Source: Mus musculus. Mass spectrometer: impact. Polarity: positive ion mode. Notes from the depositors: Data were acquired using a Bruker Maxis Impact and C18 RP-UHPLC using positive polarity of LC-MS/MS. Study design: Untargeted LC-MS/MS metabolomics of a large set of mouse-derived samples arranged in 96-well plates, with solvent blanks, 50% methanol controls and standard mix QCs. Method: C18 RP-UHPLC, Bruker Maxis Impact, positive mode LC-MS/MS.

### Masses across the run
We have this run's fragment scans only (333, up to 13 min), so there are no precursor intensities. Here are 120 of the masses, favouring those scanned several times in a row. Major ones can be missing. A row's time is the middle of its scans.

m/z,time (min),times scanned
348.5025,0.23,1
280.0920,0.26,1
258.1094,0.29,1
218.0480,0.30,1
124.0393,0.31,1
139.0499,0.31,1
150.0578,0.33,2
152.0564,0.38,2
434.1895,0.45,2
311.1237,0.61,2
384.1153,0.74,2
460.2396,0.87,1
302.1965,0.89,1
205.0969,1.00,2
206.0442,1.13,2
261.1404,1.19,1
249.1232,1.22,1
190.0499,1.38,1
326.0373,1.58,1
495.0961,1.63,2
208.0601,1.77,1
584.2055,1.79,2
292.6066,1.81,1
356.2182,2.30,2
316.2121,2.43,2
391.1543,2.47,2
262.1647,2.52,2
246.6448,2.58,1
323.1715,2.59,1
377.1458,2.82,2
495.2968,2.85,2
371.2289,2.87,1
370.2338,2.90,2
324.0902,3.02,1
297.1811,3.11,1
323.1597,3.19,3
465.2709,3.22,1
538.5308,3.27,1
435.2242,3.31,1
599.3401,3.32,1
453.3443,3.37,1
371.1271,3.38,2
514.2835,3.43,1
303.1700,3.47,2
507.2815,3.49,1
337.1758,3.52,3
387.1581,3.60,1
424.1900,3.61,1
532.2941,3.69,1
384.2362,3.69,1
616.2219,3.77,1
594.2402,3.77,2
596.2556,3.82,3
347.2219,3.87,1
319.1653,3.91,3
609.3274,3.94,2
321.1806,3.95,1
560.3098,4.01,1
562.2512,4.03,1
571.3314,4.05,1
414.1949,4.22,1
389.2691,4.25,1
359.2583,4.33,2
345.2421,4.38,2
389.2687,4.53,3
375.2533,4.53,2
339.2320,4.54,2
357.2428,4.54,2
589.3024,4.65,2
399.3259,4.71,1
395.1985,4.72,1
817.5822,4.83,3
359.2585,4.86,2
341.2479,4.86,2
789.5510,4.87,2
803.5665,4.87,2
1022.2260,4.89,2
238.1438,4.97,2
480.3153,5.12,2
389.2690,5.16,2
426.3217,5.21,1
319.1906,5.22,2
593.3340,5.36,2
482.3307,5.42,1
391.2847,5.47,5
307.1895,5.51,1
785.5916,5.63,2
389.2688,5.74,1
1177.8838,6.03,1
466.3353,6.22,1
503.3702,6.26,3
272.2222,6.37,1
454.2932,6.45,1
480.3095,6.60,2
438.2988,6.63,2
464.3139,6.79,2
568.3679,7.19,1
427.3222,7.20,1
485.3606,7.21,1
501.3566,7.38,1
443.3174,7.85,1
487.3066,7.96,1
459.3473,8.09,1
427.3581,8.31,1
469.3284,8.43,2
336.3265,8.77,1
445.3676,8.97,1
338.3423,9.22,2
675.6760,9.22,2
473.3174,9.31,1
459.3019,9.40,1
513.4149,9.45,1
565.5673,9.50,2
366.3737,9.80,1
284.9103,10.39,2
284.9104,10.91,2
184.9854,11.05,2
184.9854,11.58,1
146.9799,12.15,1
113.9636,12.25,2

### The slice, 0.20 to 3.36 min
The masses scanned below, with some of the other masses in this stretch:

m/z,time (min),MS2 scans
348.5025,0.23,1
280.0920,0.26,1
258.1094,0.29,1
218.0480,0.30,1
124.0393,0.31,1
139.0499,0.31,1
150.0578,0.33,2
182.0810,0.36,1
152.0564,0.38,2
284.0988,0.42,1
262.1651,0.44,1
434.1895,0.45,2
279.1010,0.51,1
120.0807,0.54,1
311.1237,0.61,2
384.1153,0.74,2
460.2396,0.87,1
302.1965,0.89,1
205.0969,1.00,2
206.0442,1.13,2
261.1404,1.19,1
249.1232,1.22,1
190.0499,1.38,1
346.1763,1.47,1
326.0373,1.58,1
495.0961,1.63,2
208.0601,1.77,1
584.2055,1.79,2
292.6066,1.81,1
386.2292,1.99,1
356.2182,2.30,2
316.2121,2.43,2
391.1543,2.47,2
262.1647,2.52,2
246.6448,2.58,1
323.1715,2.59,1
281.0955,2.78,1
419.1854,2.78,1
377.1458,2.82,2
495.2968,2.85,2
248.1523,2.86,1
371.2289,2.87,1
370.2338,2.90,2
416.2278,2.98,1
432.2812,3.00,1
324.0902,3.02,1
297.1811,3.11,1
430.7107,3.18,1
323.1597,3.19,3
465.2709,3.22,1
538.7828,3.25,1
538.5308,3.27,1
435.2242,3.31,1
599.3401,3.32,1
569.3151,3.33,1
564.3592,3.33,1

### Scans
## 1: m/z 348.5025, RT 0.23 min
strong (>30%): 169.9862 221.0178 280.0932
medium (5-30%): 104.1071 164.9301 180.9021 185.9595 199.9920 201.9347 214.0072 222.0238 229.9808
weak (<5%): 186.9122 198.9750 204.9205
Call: Likely inorganic or metal-containing ion. This scan alone may not settle the call.

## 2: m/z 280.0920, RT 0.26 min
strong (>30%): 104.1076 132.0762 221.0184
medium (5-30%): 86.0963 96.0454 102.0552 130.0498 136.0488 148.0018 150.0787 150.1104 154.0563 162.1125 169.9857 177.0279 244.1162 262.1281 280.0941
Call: Assigned ions: 221.0184 C5H11NaO6P+, 104.1076 C5H14NO+. [M+Na]+ of C8H20NO6P, probably Glycero-3-phosphocholine, C[N+](C)(C)CCOP(=O)([O-])OCC(O)CO.
Chance of each structure for C8H20NO6P [M+Na]+:
- Glycero-3-phosphocholine, C[N+](C)(C)CCOP(=O)([O-])OCC(O)CO 89%
- none of these 11%

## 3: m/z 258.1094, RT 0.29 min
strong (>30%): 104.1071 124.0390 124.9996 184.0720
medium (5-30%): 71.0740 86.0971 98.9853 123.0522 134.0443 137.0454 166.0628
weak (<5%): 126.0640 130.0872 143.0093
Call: Elutes with scan 2, and together they fit one molecule, C8H20NO6P, as [M+Na]+ there and [M+H]+ here. The ion is then C8H21NO6P+.

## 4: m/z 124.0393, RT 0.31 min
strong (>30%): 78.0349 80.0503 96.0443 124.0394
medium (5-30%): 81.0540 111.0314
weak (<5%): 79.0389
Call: [M+H]+ of C6H5NO2, probably nicotinic acid, O=C(O)c1cccnc1. This scan alone may not settle the call.
Chance of each structure for C6H5NO2 [M+H]+:
- nicotinic acid, O=C(O)c1cccnc1 77%
- 1,4-dihydrofuro[3,4-b]pyrrol-6-one, O=C1OCc2cc[nH]c21 4%
- none of these 19%

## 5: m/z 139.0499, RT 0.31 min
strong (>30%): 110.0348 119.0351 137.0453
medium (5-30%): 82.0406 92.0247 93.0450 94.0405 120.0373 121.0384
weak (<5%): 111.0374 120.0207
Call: Ion C6H7N2O2+, likely [M+H]+ of C6H6N2O2; structure open. Some main peaks are unassigned, so the spectrum may be mixed.

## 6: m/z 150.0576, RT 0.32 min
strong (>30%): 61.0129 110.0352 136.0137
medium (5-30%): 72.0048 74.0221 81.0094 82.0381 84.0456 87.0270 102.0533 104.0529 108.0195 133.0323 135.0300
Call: Neutral losses: CH2O2 to 104.0529, CH4S to 102.0533.

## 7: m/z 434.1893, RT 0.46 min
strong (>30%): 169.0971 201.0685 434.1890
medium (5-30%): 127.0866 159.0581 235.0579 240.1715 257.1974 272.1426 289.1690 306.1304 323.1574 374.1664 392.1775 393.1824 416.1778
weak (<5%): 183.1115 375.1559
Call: Ion C17H32N5O4S2+, likely [M+H]+ of C17H31N5O4S2; structure open. Class: Carboxylic acids and derivatives.

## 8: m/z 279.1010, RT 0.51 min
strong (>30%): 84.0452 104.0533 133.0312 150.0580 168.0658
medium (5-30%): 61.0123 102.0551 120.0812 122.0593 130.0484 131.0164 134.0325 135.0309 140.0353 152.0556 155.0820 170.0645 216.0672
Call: [M+H]+ of C10H18N2O5S, probably gamma-Glutamylmethionine, CSCCC(NC(=O)CCC(N)C(=O)O)C(=O)O.
Chance of each structure for C10H18N2O5S [M+H]+:
- gamma-Glutamylmethionine, CSCCC(NC(=O)CCC(N)C(=O)O)C(=O)O 77%
- none of these 23%

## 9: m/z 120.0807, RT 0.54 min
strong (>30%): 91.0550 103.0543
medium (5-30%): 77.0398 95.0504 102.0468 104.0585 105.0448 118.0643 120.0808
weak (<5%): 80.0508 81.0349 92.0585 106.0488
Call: The ion is C8H10N+. This scan alone may not settle the call.

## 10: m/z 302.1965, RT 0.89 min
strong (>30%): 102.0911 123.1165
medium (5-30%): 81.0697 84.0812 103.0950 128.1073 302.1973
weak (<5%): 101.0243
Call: Tentatively CC1(C)CC(OC(=O)CCC(=O)O)CC(C)(C)N1CCO (C15H27NO5, [M+H]+).
Chance of each structure for C15H27NO5 [M+H]+:
- CC1(C)CC(OC(=O)CCC(=O)O)CC(C)(C)N1CCO 66%
- CC1(C)CC(O)CC(C)(C)N1CCOC(=O)CCC(=O)O 5%
- CCON1C(C)(C)CC(OC(=O)CCC(=O)O)CC1(C)C 4%
- CC(O)N1C(C)(C)CC(OC(=O)CCC(=O)O)CC1(C)C 3%
- none of these 22%

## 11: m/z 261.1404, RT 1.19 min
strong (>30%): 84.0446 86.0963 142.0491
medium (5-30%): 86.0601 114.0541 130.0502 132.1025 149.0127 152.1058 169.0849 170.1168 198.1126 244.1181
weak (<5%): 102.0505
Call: Low-mass fragments fit 86.0963 C5H12N+.

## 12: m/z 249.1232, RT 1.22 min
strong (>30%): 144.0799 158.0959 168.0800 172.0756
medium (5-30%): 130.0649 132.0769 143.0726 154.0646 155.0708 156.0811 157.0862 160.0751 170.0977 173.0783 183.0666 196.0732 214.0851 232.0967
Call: Ion C13H17N2O3+, likely [M+H]+ of C13H16N2O3; structure open.
Chance of each structure for C13H16N2O3 [M+H]+:
- 2-amino-3-[2-(2-hydroxyethyl)-1H-indol-3-yl]propanoic acid, NC(Cc1c(CCO)[nH]c2ccccc12)C(=O)O 26%
- NC(CC12COCC1Nc1ccccc12)C(=O)O 6%
- NC(CC12CCOC1Nc1ccccc12)C(=O)O 4%
- NC(CC12OCCC1Nc1ccccc12)C(=O)O 4%
- none of these 60%

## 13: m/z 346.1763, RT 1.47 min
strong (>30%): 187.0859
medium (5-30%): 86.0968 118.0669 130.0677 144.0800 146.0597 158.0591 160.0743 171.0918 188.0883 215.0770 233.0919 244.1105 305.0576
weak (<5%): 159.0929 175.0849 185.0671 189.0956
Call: Ion C18H24N3O4+, likely [M+H]+ of C18H23N3O4; structure open.

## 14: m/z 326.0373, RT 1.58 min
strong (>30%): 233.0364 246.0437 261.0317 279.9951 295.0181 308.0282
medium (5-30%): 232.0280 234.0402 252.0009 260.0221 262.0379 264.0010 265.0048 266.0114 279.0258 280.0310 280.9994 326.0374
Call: Assigned ions: 279.9951 C9H6N5O2S2+, 246.0437 C10H8N5OS+. [M+H]+ of C11H11N5O3S2, probably Urothion, CSc1c(C(O)CO)sc2nc3nc(N)[nH]c(=O)c3nc12.
Chance of each structure for C11H11N5O3S2 [M+H]+:
- Urothion, CSc1c(C(O)CO)sc2nc3nc(N)[nH]c(=O)c3nc12 78%
- none of these 22%

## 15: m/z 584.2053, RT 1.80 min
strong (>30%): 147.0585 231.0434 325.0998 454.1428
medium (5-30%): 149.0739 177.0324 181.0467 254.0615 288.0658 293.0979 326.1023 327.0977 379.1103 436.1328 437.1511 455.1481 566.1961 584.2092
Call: Tentative composition C21H38N5O10S2+.

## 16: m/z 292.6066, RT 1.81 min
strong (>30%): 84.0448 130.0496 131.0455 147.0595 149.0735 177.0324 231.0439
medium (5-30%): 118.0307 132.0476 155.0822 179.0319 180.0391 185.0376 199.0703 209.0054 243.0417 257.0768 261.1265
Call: Not annotated.

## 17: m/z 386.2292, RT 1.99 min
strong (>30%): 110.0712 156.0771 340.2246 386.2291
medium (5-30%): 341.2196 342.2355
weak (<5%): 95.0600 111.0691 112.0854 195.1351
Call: Tentative composition C18H32N3O6+.

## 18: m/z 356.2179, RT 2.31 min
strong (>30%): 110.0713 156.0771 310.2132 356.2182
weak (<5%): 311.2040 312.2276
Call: Ion C17H30N3O5+, likely [M+H]+ of C17H29N3O5; structure open. This scan alone may not settle the call.

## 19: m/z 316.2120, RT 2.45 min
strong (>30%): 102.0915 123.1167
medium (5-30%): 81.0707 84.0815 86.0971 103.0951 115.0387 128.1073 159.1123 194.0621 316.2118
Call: Tentative composition C16H30NO5+. The call may need more than this one scan.
Chance of each structure for C16H29NO5 [M+H]+:
- COC(=O)CCC(=O)OCCN1C(C)(C)CC(O)CC1(C)C 20%
- C=C(CC(=O)OC)OOCCN1C(C)(C)CC(O)CC1(C)C 9%
- COC(=O)CCC(=O)OCCN1C(C)(C)CCC(O)C1(C)C 3%
- none of these 68%

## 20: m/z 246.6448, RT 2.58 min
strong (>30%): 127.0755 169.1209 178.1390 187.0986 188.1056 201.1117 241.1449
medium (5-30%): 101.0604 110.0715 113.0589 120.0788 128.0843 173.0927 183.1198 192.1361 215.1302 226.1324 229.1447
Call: No annotation.

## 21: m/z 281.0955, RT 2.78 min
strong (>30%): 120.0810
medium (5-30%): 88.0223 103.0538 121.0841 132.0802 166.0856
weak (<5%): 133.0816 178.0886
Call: Fragments: 132.0802 C9H10N+, 120.0810 C8H10N+, 88.0223 C3H6NS+. [M+H]+ of C13H16N2O3S; probably 3-phenyl-2-(1,3-thiazolidine-4-carbonylamino)propanoic acid, O=C(O)C(Cc1ccccc1)NC(=O)C1CSCN1 or a near isomer. Class: Carboxylic acids and derivatives.

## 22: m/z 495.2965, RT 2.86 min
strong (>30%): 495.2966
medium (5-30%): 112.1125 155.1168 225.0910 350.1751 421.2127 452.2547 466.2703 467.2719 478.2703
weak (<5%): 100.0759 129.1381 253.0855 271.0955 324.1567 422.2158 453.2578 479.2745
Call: Ion C28H39N4O4+, likely [M+H]+ of C28H38N4O4; structure open.
Chance of each structure for C28H38N4O4 [M+H]+:
- O=C1CC2NCCCNCCCCN(CCCN1)C(=O)CCc1ccc(O)c(c1)Oc1ccc2cc1 (in silico) 17%
- none of these 83%

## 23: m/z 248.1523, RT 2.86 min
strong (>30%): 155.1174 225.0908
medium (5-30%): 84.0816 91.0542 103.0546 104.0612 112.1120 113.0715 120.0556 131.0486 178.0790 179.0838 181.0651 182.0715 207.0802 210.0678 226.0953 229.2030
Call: Low-mass fragments fit 155.1174 C8H15N2O+, 120.0556 C6H6N3+, 112.1120 C7H14N+.

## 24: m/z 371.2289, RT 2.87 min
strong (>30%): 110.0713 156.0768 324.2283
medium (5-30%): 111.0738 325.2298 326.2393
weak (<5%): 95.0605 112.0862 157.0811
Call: Tentative composition C17H31N4O5+. This ion alone may not settle the call.

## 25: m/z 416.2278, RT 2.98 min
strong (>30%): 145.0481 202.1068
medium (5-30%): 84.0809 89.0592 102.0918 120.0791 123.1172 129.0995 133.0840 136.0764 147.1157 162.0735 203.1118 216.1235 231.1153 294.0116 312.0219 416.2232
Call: Ion C20H34NO8+, likely [M+H]+ of C20H33NO8; structure open. This scan alone may not settle the call.

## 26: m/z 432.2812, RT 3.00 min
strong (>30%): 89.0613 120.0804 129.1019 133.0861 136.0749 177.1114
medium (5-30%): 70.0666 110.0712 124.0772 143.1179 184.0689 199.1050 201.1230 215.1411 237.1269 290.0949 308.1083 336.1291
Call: Low-mass fragments fit 143.1179 C7H15N2O+, 133.0861 C6H13O3+, 129.1019 C6H13N2O+, 120.0804 C8H10N+, 110.0712 C5H8N3+.

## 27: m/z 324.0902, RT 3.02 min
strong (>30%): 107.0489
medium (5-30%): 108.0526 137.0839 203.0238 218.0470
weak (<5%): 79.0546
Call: Fragments: 218.0470 C8H12NO4S+, 107.0489 C7H7O+, 79.0546 C6H7+. Tentative composition C15H18NO5S+.

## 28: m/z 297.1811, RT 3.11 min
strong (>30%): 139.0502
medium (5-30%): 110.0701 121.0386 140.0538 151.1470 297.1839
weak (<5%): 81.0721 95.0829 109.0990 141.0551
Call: Tentative composition C15H25N2O4+. The call may need more than this one scan.

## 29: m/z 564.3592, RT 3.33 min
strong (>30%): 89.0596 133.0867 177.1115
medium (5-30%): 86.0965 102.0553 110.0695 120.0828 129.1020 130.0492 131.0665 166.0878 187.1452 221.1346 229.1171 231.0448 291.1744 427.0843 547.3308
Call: The ion is C24H54NO13+.

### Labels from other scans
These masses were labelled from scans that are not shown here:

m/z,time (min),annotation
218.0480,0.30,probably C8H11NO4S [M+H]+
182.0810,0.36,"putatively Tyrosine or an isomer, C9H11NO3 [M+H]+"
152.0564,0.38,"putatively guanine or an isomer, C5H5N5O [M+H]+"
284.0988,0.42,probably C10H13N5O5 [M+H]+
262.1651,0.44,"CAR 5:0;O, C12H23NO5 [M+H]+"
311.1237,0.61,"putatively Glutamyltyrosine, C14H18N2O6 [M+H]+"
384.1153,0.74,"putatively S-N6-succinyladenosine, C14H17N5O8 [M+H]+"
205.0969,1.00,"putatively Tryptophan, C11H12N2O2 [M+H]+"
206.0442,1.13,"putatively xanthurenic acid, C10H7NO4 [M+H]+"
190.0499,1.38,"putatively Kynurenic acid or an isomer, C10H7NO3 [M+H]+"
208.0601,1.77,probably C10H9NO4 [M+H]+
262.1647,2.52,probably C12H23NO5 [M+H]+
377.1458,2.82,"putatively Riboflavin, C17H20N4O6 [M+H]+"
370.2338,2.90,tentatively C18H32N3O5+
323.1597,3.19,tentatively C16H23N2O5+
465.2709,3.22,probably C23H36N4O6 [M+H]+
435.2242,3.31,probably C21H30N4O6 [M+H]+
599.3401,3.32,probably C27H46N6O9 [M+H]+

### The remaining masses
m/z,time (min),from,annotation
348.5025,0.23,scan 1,probably an inorganic or metal-containing ion
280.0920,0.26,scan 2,"likely Glycero-3-phosphocholine, C8H20NO6P [M+Na]+"
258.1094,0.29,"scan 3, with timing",probably [M+H]+ of the molecule that gives 280.0920 (likely Glycero-3-phosphocholine)
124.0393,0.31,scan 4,"likely nicotinic acid, C6H5NO2 [M+H]+"
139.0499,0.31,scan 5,probably C6H6N2O2 [M+H]+ (the spectrum may be mixed)
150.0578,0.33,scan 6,unknown
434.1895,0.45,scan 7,probably C17H31N5O4S2 [M+H]+
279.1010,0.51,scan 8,"likely gamma-Glutamylmethionine, C10H18N2O5S [M+H]+"
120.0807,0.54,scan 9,probably C8H10N+
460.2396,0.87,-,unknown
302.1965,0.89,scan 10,"tentatively CC1(C)CC(OC(=O)CCC(=O)O)CC(C)(C)N1CCO, C15H27NO5 [M+H]+, usually a lab contaminant"
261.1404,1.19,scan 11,unknown
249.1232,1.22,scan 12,probably C13H16N2O3 [M+H]+
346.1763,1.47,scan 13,probably C18H23N3O4 [M+H]+
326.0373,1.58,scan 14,"likely Urothion, C11H11N5O3S2 [M+H]+"
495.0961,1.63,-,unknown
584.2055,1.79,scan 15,tentatively C21H38N5O10S2+
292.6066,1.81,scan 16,unknown
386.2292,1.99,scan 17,tentatively C18H32N3O6+
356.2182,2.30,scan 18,probably C17H29N3O5 [M+H]+
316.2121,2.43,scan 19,tentatively C16H30NO5+
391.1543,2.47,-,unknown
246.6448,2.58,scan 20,unknown
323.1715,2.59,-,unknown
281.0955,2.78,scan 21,"likely 3-phenyl-2-(1,3-thiazolidine-4-carbonylamino)propanoic acid or an isomer, C13H16N2O3S [M+H]+"
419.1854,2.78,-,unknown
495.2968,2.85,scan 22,probably C28H38N4O4 [M+H]+
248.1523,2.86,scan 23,unknown
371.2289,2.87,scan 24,tentatively C17H31N4O5+
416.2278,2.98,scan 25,probably C20H33NO8 [M+H]+
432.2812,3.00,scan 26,unknown
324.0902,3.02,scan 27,tentatively C15H18NO5S+
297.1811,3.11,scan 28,tentatively C15H25N2O4+
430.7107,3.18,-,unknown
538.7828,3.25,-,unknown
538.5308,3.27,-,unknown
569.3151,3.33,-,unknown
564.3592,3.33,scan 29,probably C24H54NO13+

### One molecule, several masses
- At 0.26 min, 2 masses probably come from one molecule, likely Glycero-3-phosphocholine (C8H20NO6P): 280.0920 [M+Na]+ and 258.1094 [M+H]+.